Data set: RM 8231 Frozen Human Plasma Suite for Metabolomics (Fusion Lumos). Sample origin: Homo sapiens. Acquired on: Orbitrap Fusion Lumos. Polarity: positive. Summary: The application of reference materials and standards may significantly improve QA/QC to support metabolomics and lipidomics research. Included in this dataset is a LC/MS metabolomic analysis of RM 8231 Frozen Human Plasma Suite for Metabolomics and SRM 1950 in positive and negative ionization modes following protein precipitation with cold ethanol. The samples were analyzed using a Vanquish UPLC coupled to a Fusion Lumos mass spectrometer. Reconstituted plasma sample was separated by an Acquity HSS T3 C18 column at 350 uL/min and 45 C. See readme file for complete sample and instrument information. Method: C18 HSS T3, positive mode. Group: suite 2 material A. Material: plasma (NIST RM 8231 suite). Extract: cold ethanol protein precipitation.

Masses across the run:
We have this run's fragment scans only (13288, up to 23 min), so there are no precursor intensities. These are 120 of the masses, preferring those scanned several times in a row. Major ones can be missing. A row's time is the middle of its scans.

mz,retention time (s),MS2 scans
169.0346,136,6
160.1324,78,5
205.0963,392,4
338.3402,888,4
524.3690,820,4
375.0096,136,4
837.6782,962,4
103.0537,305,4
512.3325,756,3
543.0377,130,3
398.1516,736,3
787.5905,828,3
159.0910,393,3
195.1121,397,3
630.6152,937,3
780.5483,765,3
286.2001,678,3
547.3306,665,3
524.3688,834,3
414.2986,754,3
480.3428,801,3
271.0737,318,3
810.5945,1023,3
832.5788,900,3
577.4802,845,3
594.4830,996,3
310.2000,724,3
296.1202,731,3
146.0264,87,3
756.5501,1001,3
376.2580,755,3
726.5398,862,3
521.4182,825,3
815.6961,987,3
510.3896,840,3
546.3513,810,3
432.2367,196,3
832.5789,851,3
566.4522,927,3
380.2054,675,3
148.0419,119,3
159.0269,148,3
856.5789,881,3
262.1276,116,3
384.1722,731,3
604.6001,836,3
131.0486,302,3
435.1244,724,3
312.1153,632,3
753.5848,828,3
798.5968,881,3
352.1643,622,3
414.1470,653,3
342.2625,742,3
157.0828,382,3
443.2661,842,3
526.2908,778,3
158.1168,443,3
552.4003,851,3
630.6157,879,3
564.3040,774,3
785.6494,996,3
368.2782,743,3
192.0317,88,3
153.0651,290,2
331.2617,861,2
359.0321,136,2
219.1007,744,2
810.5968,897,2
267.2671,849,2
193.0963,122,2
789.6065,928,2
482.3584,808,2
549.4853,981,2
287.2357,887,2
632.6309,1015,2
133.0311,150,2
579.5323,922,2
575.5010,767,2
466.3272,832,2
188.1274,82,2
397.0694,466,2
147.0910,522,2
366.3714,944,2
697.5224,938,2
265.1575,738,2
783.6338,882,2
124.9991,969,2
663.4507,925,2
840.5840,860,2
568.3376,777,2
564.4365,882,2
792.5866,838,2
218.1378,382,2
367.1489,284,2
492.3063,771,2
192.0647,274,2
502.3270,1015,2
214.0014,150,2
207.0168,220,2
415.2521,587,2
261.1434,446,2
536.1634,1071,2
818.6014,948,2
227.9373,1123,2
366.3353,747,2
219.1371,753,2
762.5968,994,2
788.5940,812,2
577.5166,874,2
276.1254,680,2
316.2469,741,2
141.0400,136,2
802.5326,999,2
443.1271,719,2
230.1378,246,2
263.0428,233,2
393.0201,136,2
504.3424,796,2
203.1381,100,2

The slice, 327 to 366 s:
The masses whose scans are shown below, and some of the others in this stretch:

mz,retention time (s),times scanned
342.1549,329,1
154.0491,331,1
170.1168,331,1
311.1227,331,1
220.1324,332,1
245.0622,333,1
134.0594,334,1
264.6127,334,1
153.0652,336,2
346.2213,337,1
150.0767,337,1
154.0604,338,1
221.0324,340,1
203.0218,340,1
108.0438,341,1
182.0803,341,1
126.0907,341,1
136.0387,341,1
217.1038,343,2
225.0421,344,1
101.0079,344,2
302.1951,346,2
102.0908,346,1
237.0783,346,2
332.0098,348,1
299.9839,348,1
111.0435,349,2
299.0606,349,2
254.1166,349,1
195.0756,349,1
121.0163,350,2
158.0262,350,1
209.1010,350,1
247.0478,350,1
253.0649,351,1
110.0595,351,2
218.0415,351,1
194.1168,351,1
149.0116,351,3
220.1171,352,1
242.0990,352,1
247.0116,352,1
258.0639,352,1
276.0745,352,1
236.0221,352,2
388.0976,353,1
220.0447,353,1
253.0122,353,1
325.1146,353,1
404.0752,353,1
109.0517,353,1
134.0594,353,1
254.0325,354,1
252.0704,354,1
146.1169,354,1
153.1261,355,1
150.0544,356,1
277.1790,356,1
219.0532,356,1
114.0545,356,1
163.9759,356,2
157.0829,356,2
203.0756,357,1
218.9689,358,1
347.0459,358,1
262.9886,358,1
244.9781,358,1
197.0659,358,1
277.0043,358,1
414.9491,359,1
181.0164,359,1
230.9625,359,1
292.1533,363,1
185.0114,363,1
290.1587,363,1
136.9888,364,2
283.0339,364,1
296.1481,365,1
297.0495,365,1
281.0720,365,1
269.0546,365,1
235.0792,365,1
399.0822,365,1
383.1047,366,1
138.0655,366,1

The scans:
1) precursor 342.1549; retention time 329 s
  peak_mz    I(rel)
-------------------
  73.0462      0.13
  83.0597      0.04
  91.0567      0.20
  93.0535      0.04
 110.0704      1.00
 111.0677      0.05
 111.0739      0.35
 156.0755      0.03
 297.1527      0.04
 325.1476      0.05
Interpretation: The ion is C17H20N5O3+. Class: Carboxylic acids and derivatives.
Fragment ions:
  83.0597 C4H7N2+
  93.0535 C3H9O3+
  110.0704 C5H8N3+

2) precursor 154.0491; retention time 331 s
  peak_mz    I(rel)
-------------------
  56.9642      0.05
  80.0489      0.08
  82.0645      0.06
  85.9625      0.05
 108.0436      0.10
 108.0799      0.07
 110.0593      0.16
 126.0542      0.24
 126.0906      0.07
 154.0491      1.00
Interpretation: The ion is C7H8NO3+.
Fragment ions:
  80.0489 C5H6N+ (C2H2O3 lost)
  82.0645 C5H8N+ (C2O3 lost)
  108.0436 C6H6NO+ (CH2O2 lost)
  110.0593 C6H8NO+ (CO2 lost)
  126.0542 C6H8NO2+ (CO lost)
  154.0491 C7H8NO3+ precursor

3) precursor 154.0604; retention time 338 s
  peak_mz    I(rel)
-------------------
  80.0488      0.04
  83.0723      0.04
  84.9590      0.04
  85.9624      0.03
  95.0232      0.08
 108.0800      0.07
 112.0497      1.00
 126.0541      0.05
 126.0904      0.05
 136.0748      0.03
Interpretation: C6H8N3O2+; most likely C6H7N3O2 as [M+H]+. No structure assigned.
Candidates for C6H7N3O2 [M+H]+, with the chance of each:
  N-(2-oxo-1H-pyrimidin-6-yl)acetamide, CC(=O)Nc1ccnc(=O)[nH]1 40%
  something else 60%
Fragment ions:
  95.0232 C4H3N2O+ (C2H5NO lost)
  112.0497 C4H6N3O+ (C2H2O lost)

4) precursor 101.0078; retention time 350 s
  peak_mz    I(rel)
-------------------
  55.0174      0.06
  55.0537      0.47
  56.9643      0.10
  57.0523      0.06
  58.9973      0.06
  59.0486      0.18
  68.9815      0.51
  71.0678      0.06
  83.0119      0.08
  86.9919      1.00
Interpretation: Probably not a sample metabolite as such: magnesium adduct ion, MgC2H5O3+.

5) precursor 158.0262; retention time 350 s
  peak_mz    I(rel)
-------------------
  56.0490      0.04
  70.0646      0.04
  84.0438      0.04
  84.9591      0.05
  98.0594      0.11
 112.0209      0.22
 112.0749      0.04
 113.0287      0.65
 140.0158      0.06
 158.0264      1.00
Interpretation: Tentatively Cc1ncsc1CC(=O)O (C6H7NO2S, [M+H]+).
Candidates for C6H7NO2S [M+H]+, with the chance of each:
  Cc1ncsc1CC(=O)O 68%
  something else 32%
Fragment ions:
  56.0490 C3H6N+
  70.0646 C4H8N+ (C2O2S lost)
  84.0438 C4H6NO+ (C2H2OS lost)
  98.0594 C5H8NO+ (COS lost)
  112.0209 C5H6NS+ (CH2O2 lost)
  140.0158 C6H6NOS+ (H2O lost)
  158.0264 C6H8NO2S+ precursor

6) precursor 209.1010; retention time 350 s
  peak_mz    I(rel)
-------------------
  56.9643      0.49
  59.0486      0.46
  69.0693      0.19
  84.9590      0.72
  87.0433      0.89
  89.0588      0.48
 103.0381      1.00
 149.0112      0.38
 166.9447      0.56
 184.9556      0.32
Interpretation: The ion is C8H17O6+.
Fragment ions:
  59.0486 C3H7O+
  69.0693 C5H9+
  87.0433 C4H7O2+
  89.0588 C4H9O2+
  103.0381 C4H7O3+

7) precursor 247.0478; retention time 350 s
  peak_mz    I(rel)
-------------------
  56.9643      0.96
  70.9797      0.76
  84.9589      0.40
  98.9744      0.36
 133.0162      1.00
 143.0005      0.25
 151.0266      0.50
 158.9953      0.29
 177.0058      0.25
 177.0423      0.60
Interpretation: Probably not a sample metabolite as such: calcium adduct ion, CaC8H15O6+.

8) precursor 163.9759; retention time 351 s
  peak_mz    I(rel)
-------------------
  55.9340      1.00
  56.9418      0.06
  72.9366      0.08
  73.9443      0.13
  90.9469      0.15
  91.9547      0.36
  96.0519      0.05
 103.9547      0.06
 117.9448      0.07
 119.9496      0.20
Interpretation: Likely inorganic or metal-containing ion.

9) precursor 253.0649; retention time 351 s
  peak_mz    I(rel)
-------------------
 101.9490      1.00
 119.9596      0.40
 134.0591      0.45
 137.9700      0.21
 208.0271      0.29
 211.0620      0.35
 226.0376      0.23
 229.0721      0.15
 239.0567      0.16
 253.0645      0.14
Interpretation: Unassigned.

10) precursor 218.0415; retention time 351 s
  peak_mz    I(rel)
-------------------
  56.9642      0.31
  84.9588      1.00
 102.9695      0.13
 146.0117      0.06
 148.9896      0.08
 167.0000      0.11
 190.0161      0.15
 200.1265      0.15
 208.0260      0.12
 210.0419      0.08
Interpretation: Best ion formula, uncertain: C9H9NNaO4+. Another ion of the same compound would help confirm this.

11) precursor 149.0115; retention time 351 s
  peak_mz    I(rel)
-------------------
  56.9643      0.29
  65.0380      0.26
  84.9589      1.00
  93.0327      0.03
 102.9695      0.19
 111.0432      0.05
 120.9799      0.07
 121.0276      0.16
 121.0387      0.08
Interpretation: Mass differences fit C2H6O to 102.9695.

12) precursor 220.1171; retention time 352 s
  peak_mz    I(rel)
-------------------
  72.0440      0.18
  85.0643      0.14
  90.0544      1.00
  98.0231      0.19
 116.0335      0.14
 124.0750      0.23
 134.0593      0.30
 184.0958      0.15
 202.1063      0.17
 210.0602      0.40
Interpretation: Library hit: pantothenic acid; C9H17NO5; [M+H]+; CC(C)(CO)C(O)C(=O)NCCC(=O)O. A positional isomer or stereoisomer could give the same spectrum. Compound class: Organooxygen compounds.
Fragment ions:
  72.0440 C3H6NO+
  85.0643 C5H9O+
  90.0544 C3H8NO2+
  98.0231 C4H4NO2+
  116.0335 C4H6NO3+ (*C(=O)NCCC(=O)O)
  124.0750 C7H10NO+
  184.0958 C9H14NO3+ (2 H2O lost)
  202.1063 C9H16NO4+ (H2O lost)

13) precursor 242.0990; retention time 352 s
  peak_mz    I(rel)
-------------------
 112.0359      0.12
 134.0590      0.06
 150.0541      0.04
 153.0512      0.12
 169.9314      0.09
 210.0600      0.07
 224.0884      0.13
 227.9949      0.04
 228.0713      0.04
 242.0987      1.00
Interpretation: Comes out with scan 12, and together they fit one molecule, C9H17NO5, as [M+H]+ there and [M+Na]+ here. [M+Na]+ of C9H17NO5, probably pantothenic acid, CC(C)(CO)C(O)C(=O)NCCC(=O)O. Class: Organooxygen compounds.
Candidates for C9H17NO5 [M+Na]+, with the chance of each:
  pantothenic acid, CC(C)(CO)C(O)C(=O)NCCC(=O)O 73%
  CC(C)(CO)C(O)C(=O)OCCC(N)=O 4%
  something else 23%
Fragment ions:
  112.0359 C3H7NNaO2+
  134.0590 C8H8NO+
  150.0541 C8H8NO2+
  153.0512 C6H10NaO3+ (C3H7NO2 lost)
  224.0884 C9H15NNaO4+ (H2O lost)
  242.0987 C9H17NNaO5+ precursor

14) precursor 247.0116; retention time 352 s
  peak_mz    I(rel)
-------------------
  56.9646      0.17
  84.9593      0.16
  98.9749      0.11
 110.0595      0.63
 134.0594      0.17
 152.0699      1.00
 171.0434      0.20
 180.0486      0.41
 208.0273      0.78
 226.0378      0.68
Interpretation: Probably not a sample metabolite as such: calcium adduct ion, CaC8H10NO4Na+.

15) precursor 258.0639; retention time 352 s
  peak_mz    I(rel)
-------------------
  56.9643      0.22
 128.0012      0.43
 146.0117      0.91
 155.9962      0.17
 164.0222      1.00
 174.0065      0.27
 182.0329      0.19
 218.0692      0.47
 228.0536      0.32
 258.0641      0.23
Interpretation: Probably not a sample metabolite as such: calcium adduct ion, CaC9H16NO5+.

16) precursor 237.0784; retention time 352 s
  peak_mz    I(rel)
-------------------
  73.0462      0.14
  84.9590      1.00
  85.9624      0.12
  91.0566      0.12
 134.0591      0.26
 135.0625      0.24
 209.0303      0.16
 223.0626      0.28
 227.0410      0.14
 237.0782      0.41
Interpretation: Likely siloxane background ion. A better scan would help confirm this.

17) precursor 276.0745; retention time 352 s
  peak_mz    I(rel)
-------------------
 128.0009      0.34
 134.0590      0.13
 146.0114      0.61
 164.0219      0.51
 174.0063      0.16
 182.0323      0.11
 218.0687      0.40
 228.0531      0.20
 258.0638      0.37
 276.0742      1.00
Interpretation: Likely metal adduct ion.

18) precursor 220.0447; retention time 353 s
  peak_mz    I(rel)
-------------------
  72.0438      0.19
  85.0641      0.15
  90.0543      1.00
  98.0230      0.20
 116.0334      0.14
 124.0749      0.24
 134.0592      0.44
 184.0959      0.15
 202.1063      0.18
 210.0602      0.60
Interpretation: By mass alone: 116.0334 C4H6NO3+, 98.0230 C4H4NO2+, 90.0543 C3H8NO2+, 72.0438 C3H6NO+.

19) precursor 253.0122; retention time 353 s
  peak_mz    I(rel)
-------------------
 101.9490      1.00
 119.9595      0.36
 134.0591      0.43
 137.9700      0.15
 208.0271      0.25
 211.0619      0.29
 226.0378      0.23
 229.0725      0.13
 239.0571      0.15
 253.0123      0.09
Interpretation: Probably not a sample metabolite as such: calcium adduct ion, CaC8H9N2O5+.

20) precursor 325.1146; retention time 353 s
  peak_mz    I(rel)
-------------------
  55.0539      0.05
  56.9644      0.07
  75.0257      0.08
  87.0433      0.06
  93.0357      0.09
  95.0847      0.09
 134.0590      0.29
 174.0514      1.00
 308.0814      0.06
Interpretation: Tentatively Acetaminophen, CC(=O)Nc1ccc(O)cc1 (C8H9NO2, [2M+Na]+). Another ion of the same compound would help confirm this.
Fragment ions:
  55.0539 C4H7+
  87.0433 C4H7O2+
  95.0847 C7H11+
  134.0590 C8H8NO+
  174.0514 C8H9NNaO2+

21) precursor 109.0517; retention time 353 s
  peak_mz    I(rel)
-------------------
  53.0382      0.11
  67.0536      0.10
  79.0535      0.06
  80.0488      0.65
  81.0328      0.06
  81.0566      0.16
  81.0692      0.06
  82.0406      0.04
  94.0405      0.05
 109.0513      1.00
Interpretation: Mass differences fit CO to 81.0566. By mass alone: 81.0328 C5H5O+, 80.0488 C5H6N+, 79.0535 C6H7+, 67.0536 C5H7+, 53.0382 C4H5+.

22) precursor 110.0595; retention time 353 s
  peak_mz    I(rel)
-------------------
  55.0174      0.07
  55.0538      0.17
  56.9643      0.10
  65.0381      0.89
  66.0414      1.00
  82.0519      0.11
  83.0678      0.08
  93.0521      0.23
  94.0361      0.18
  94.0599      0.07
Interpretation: The ion is C6H8NO+. Some main peaks are unassigned, so the spectrum may be mixed.

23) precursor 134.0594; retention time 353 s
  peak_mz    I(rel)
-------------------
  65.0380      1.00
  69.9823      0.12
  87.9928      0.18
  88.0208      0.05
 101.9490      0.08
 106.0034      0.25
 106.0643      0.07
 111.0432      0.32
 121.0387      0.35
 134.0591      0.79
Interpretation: Appears at about the same time as scan 20, and the two masses fit one molecule, C8H9NO2, as [2M+Na]+ there and [M+H-H2O]+ here. Tentatively Acetaminophen, CC(=O)Nc1ccc(O)cc1 (C8H9NO2, [M+H-H2O]+).
Candidates, with the chance of each:
  Acetaminophen, CC(=O)Nc1ccc(O)cc1 as [M+H-H2O]+ 62%
  2-Methylbenzoxazole, Cc1nc2ccccc2o1 as [M+H]+ 5%
  3-Acetamidophenol, CC(=O)Nc1cccc(O)c1 as [M+H-H2O]+ 5%
  something else 28%
Fragment ions:
  65.0380 C5H5+ (C3H3NO lost)
  106.0643 C7H8N+ (CO lost)
  134.0591 C8H8NO+ precursor

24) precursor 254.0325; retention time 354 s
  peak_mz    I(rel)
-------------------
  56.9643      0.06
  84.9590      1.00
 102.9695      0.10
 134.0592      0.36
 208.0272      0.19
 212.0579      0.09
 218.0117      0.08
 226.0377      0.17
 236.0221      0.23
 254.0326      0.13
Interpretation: Probably not a sample metabolite as such: calcium adduct ion, CaC9H12NO5+.

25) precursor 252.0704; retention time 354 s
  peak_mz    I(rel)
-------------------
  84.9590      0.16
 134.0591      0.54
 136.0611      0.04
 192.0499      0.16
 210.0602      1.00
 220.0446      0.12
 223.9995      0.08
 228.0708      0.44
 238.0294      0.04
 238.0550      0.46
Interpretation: Ranked ion formulas (unconfirmed): C9H18NO3S2+ 0.23. Mass differences fit CH4O to 220.0446, C2H2O to 210.0602, C2H4O2 to 192.0499.

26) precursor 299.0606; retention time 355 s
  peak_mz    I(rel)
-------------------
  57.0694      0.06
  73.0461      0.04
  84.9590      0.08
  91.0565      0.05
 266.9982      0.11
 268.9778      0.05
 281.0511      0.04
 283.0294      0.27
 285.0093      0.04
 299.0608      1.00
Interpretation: By mass alone: 57.0694 C4H9+.

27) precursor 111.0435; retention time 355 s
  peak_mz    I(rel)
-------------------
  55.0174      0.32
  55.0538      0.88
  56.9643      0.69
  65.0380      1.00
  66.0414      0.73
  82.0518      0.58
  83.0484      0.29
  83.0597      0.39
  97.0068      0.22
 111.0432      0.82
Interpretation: C6H7O2+; most likely C6H6O2 as [M+H]+. No structure assigned.

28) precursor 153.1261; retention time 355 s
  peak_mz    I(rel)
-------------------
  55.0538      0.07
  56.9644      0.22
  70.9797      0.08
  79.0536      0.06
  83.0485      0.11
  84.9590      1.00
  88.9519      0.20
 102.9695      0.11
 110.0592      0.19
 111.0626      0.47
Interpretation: C10H17O+; most likely C10H16O as [M+H]+. No structure assigned. Some main peaks are unassigned, so the spectrum may be mixed.

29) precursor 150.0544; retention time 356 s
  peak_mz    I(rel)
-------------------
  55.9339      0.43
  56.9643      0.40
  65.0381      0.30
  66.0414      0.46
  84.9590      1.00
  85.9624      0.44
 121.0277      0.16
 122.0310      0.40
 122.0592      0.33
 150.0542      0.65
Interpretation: Best ion formula, uncertain: C8H8NO2+. Some main peaks are unassigned, so the spectrum may be mixed.

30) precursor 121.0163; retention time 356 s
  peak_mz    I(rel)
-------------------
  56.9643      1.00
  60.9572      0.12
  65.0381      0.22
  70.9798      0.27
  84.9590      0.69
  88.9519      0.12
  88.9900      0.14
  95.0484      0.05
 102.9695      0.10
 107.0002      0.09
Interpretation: Probably not a sample metabolite as such: calcium adduct ion, CaC2H9O3+.

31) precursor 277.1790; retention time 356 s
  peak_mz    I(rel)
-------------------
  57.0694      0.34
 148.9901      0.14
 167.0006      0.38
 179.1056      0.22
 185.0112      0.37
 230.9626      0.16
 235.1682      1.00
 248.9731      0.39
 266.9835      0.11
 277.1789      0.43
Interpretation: Best ion formula, uncertain: C17H25O3+. A better scan would help confirm this.
Candidates for C17H24O3 [M+H]+, with the chance of each:
  cyclandelate, CC1CC(OC(=O)C(O)c2ccccc2)CC(C)(C)C1 29%
  CC(C)(C)OC(=O)OC1CC2CC1C1C3C=CC(C3)C21 7%
  CC1(OCOC(=O)C2CC3C=CC2C3)CC2CCC1C2 4%
  something else 60%
Fragment ions:
  57.0694 C4H9+
  179.1056 C11H15O2+ (C6H10O lost)
  235.1682 C15H23O2+ (C2H2O lost)
  277.1789 C17H25O3+ precursor

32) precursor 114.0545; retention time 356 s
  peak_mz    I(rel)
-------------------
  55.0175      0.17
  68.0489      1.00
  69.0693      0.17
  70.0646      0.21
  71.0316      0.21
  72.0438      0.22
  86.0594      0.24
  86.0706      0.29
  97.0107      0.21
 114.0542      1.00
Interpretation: C5H8NO2+; most likely C5H7NO2 as [M+H]+. No structure assigned.
Fragment ions:
  55.0175 C3H3O+ (C2H5NO lost)
  68.0489 C4H6N+ (CH2O2 lost)
  70.0646 C4H8N+ (CO2 lost)
  72.0438 C3H6NO+ (C2H2O lost)
  86.0594 C4H8NO+ (CO lost)
  114.0542 C5H8NO2+ precursor

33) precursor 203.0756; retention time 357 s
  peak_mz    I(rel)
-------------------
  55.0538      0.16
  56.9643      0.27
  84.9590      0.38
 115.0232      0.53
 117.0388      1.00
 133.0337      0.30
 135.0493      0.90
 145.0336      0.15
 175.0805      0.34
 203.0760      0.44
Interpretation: Mass differences fit CO to 175.0805.

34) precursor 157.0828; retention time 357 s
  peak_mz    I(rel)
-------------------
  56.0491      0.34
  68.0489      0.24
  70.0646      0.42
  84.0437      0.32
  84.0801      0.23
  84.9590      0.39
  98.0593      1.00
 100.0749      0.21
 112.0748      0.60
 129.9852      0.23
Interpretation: By mass alone: 112.0748 C6H10NO+, 100.0749 C5H10NO+, 98.0593 C5H8NO+, 84.0801 C5H10N+, 84.0437 C4H6NO+. Possible markers: 84.0801 (lysine or pipecolate immonium), 84.0437 (glutamate or glutamine fragment).

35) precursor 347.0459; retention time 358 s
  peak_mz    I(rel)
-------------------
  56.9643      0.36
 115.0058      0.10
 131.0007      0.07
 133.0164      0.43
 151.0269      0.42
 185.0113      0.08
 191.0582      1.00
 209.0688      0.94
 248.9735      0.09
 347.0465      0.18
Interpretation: Ranked ion formulas (unconfirmed): C11H15N4O5S2+ 0.19.

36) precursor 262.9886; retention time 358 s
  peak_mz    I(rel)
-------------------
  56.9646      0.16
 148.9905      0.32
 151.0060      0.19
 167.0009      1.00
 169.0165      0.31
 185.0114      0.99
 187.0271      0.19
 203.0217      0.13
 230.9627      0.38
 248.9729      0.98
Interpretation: Ranked ion formulas (unconfirmed): C5H13O6P2S+ 0.37. Mass differences fit CH4O to 230.9627.

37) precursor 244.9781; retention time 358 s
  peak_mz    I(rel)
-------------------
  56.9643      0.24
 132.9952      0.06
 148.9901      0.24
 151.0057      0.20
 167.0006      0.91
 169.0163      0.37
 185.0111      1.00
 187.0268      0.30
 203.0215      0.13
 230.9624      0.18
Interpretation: Probably not a sample metabolite as such: calcium adduct ion, CaC7H9O5S+.

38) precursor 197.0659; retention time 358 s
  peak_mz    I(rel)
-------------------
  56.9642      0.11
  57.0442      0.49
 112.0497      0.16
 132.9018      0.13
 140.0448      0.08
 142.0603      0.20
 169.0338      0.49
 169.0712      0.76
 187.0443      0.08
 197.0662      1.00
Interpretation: Tentatively 1,3-dimethyluric acid, Cn1c(=O)c2[nH]c(=O)[nH]c2n(C)c1=O (C7H8N4O3, [M+H]+).
Candidates for C7H8N4O3 [M+H]+, with the chance of each:
  1,3-dimethyluric acid, Cn1c(=O)c2[nH]c(=O)[nH]c2n(C)c1=O 59%
  1,9-dimethyluric acid, Cn1c(=O)[nH]c2c([nH]c(=O)n2C)c1=O 6%
  1,7-dimethyluric acid, Cn1c(=O)[nH]c2[nH]c(=O)n(C)c2c1=O 5%
  something else 30%
Fragment ions:
  57.0442 C2H5N2+
  112.0497 C4H6N3O+ (C3H3NO2 lost)
  140.0448 C5H6N3O2+ (C2H3NO lost)
  142.0603 C5H8N3O2+ (C2HNO lost)
  169.0338 C5H5N4O3+ (C2H4 lost)
  169.0712 C6H9N4O2+ (CO lost)
  197.0662 C7H9N4O3+ precursor

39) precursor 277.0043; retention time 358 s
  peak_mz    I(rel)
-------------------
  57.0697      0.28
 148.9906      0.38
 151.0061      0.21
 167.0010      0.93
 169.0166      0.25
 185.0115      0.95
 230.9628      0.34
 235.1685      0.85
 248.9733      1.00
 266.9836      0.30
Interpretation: Likely metal adduct ion.

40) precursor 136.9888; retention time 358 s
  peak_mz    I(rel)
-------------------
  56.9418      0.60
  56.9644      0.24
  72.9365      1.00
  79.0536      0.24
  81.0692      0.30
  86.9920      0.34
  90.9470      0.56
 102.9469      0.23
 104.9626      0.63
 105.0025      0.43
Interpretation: Probably not a sample metabolite as such: iron adduct ion, FeC2H9O3+.

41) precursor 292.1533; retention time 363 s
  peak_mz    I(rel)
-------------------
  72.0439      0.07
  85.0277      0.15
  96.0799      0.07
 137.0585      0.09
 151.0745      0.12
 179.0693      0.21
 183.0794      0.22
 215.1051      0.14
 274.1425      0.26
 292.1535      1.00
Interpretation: C16H22NO4+; most likely C16H21NO4 as [M+H]+. No structure assigned.
Fragment ions:
  72.0439 C3H6NO+
  85.0277 C4H5O2+
  96.0799 C6H10N+
  137.0585 C8H9O2+
  151.0745 C9H11O2+
  179.0693 C10H11O3+
  183.0794 C13H11O+
  215.1051 C14H15O2+ (C2H7NO2 lost)
  274.1425 C16H20NO3+ (H2O lost)
  292.1535 C16H22NO4+ precursor

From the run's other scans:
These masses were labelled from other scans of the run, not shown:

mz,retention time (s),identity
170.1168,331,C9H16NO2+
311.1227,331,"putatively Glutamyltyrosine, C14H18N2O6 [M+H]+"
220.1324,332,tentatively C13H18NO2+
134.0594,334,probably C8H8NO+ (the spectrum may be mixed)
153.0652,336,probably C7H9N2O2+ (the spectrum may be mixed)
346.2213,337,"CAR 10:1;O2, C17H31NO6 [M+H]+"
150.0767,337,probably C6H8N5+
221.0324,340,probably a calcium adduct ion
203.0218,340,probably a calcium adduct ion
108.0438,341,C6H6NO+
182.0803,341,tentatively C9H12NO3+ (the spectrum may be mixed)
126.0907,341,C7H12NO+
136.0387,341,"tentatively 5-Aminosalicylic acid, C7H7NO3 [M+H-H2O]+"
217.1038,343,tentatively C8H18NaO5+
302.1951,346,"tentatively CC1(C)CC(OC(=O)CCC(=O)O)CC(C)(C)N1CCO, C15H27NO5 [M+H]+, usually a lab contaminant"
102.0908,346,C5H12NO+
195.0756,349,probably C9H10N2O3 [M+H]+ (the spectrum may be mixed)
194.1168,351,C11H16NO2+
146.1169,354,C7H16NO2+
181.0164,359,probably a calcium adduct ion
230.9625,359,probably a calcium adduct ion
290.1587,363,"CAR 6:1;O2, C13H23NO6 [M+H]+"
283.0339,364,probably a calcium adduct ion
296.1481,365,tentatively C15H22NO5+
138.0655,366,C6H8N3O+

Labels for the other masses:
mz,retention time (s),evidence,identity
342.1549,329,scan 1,C17H20N5O3+
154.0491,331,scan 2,C7H8NO3+
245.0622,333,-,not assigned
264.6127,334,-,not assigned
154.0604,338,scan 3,probably C6H7N3O2 [M+H]+
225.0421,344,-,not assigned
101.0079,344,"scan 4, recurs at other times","probably a magnesium adduct ion (perhaps background, or a peak's tail)"
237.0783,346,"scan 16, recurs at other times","probably a siloxane background ion (perhaps background, or a peak's tail)"
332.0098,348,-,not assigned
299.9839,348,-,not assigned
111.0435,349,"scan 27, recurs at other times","probably C6H6O2 [M+H]+ (perhaps background, or a peak's tail)"
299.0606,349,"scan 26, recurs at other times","not assigned (perhaps background, or a peak's tail)"
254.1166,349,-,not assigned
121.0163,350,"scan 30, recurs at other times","probably a calcium adduct ion (perhaps background, or a peak's tail)"
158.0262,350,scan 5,"tentatively Cc1ncsc1CC(=O)O, C6H7NO2S [M+H]+"
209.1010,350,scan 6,C8H17O6+
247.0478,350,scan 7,probably a calcium adduct ion
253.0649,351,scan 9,not assigned
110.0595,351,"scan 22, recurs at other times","probably C6H8NO+ (the spectrum may be mixed) (perhaps background, or a peak's tail)"
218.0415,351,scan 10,tentatively C9H9NNaO4+
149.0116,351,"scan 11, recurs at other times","not assigned (perhaps background, or a peak's tail)"
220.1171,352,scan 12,"putatively pantothenic acid, C9H17NO5 [M+H]+"
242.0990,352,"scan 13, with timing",probably [M+Na]+ of the molecule that gives 220.1171 (putatively pantothenic acid)
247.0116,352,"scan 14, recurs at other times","probably a calcium adduct ion (perhaps background, or a peak's tail)"
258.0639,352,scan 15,probably a calcium adduct ion
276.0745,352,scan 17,probably a metal adduct ion
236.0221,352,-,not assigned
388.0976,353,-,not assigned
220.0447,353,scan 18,not assigned
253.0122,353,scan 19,probably a calcium adduct ion
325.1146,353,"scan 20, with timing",probably [2M+Na]+ of the molecule that gives 134.0594 (tentatively Acetaminophen)
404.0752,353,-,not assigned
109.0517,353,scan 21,not assigned
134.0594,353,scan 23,"tentatively Acetaminophen, C8H9NO2 [M+H-H2O]+"
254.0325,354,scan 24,probably a calcium adduct ion
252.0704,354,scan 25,not assigned
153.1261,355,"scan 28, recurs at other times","probably C10H16O [M+H]+ (the spectrum may be mixed) (perhaps background, or a peak's tail)"
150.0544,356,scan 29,tentatively C8H8NO2+ (the spectrum may be mixed)
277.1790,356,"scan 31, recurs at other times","tentatively C17H25O3+ (perhaps background, or a peak's tail)"
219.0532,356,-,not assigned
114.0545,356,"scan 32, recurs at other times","probably C5H7NO2 [M+H]+ (perhaps background, or a peak's tail)"
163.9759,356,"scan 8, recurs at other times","probably an inorganic or metal-containing ion (perhaps background, or a peak's tail)"
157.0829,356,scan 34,not assigned
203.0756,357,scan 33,not assigned
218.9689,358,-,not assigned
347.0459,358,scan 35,not assigned
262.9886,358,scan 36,not assigned
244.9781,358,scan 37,probably a calcium adduct ion
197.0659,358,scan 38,"tentatively 1,3-dimethyluric acid, C7H8N4O3 [M+H]+"
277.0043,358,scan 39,probably a metal adduct ion
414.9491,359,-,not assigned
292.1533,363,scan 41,probably C16H21NO4 [M+H]+
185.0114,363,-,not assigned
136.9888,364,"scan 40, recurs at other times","probably an iron adduct ion (perhaps background, or a peak's tail)"
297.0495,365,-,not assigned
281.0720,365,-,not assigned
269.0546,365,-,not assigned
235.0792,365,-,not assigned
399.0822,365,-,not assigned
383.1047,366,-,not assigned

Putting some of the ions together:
- At 352 s, 2 masses probably come from one molecule, putatively pantothenic acid (C9H17NO5): 220.1171 [M+H]+ and 242.0990 [M+Na]+.
- At 353 s, 2 masses probably come from one molecule, tentatively Acetaminophen (C8H9NO2): 134.0594 [M+H-H2O]+ and 325.1146 [2M+Na]+.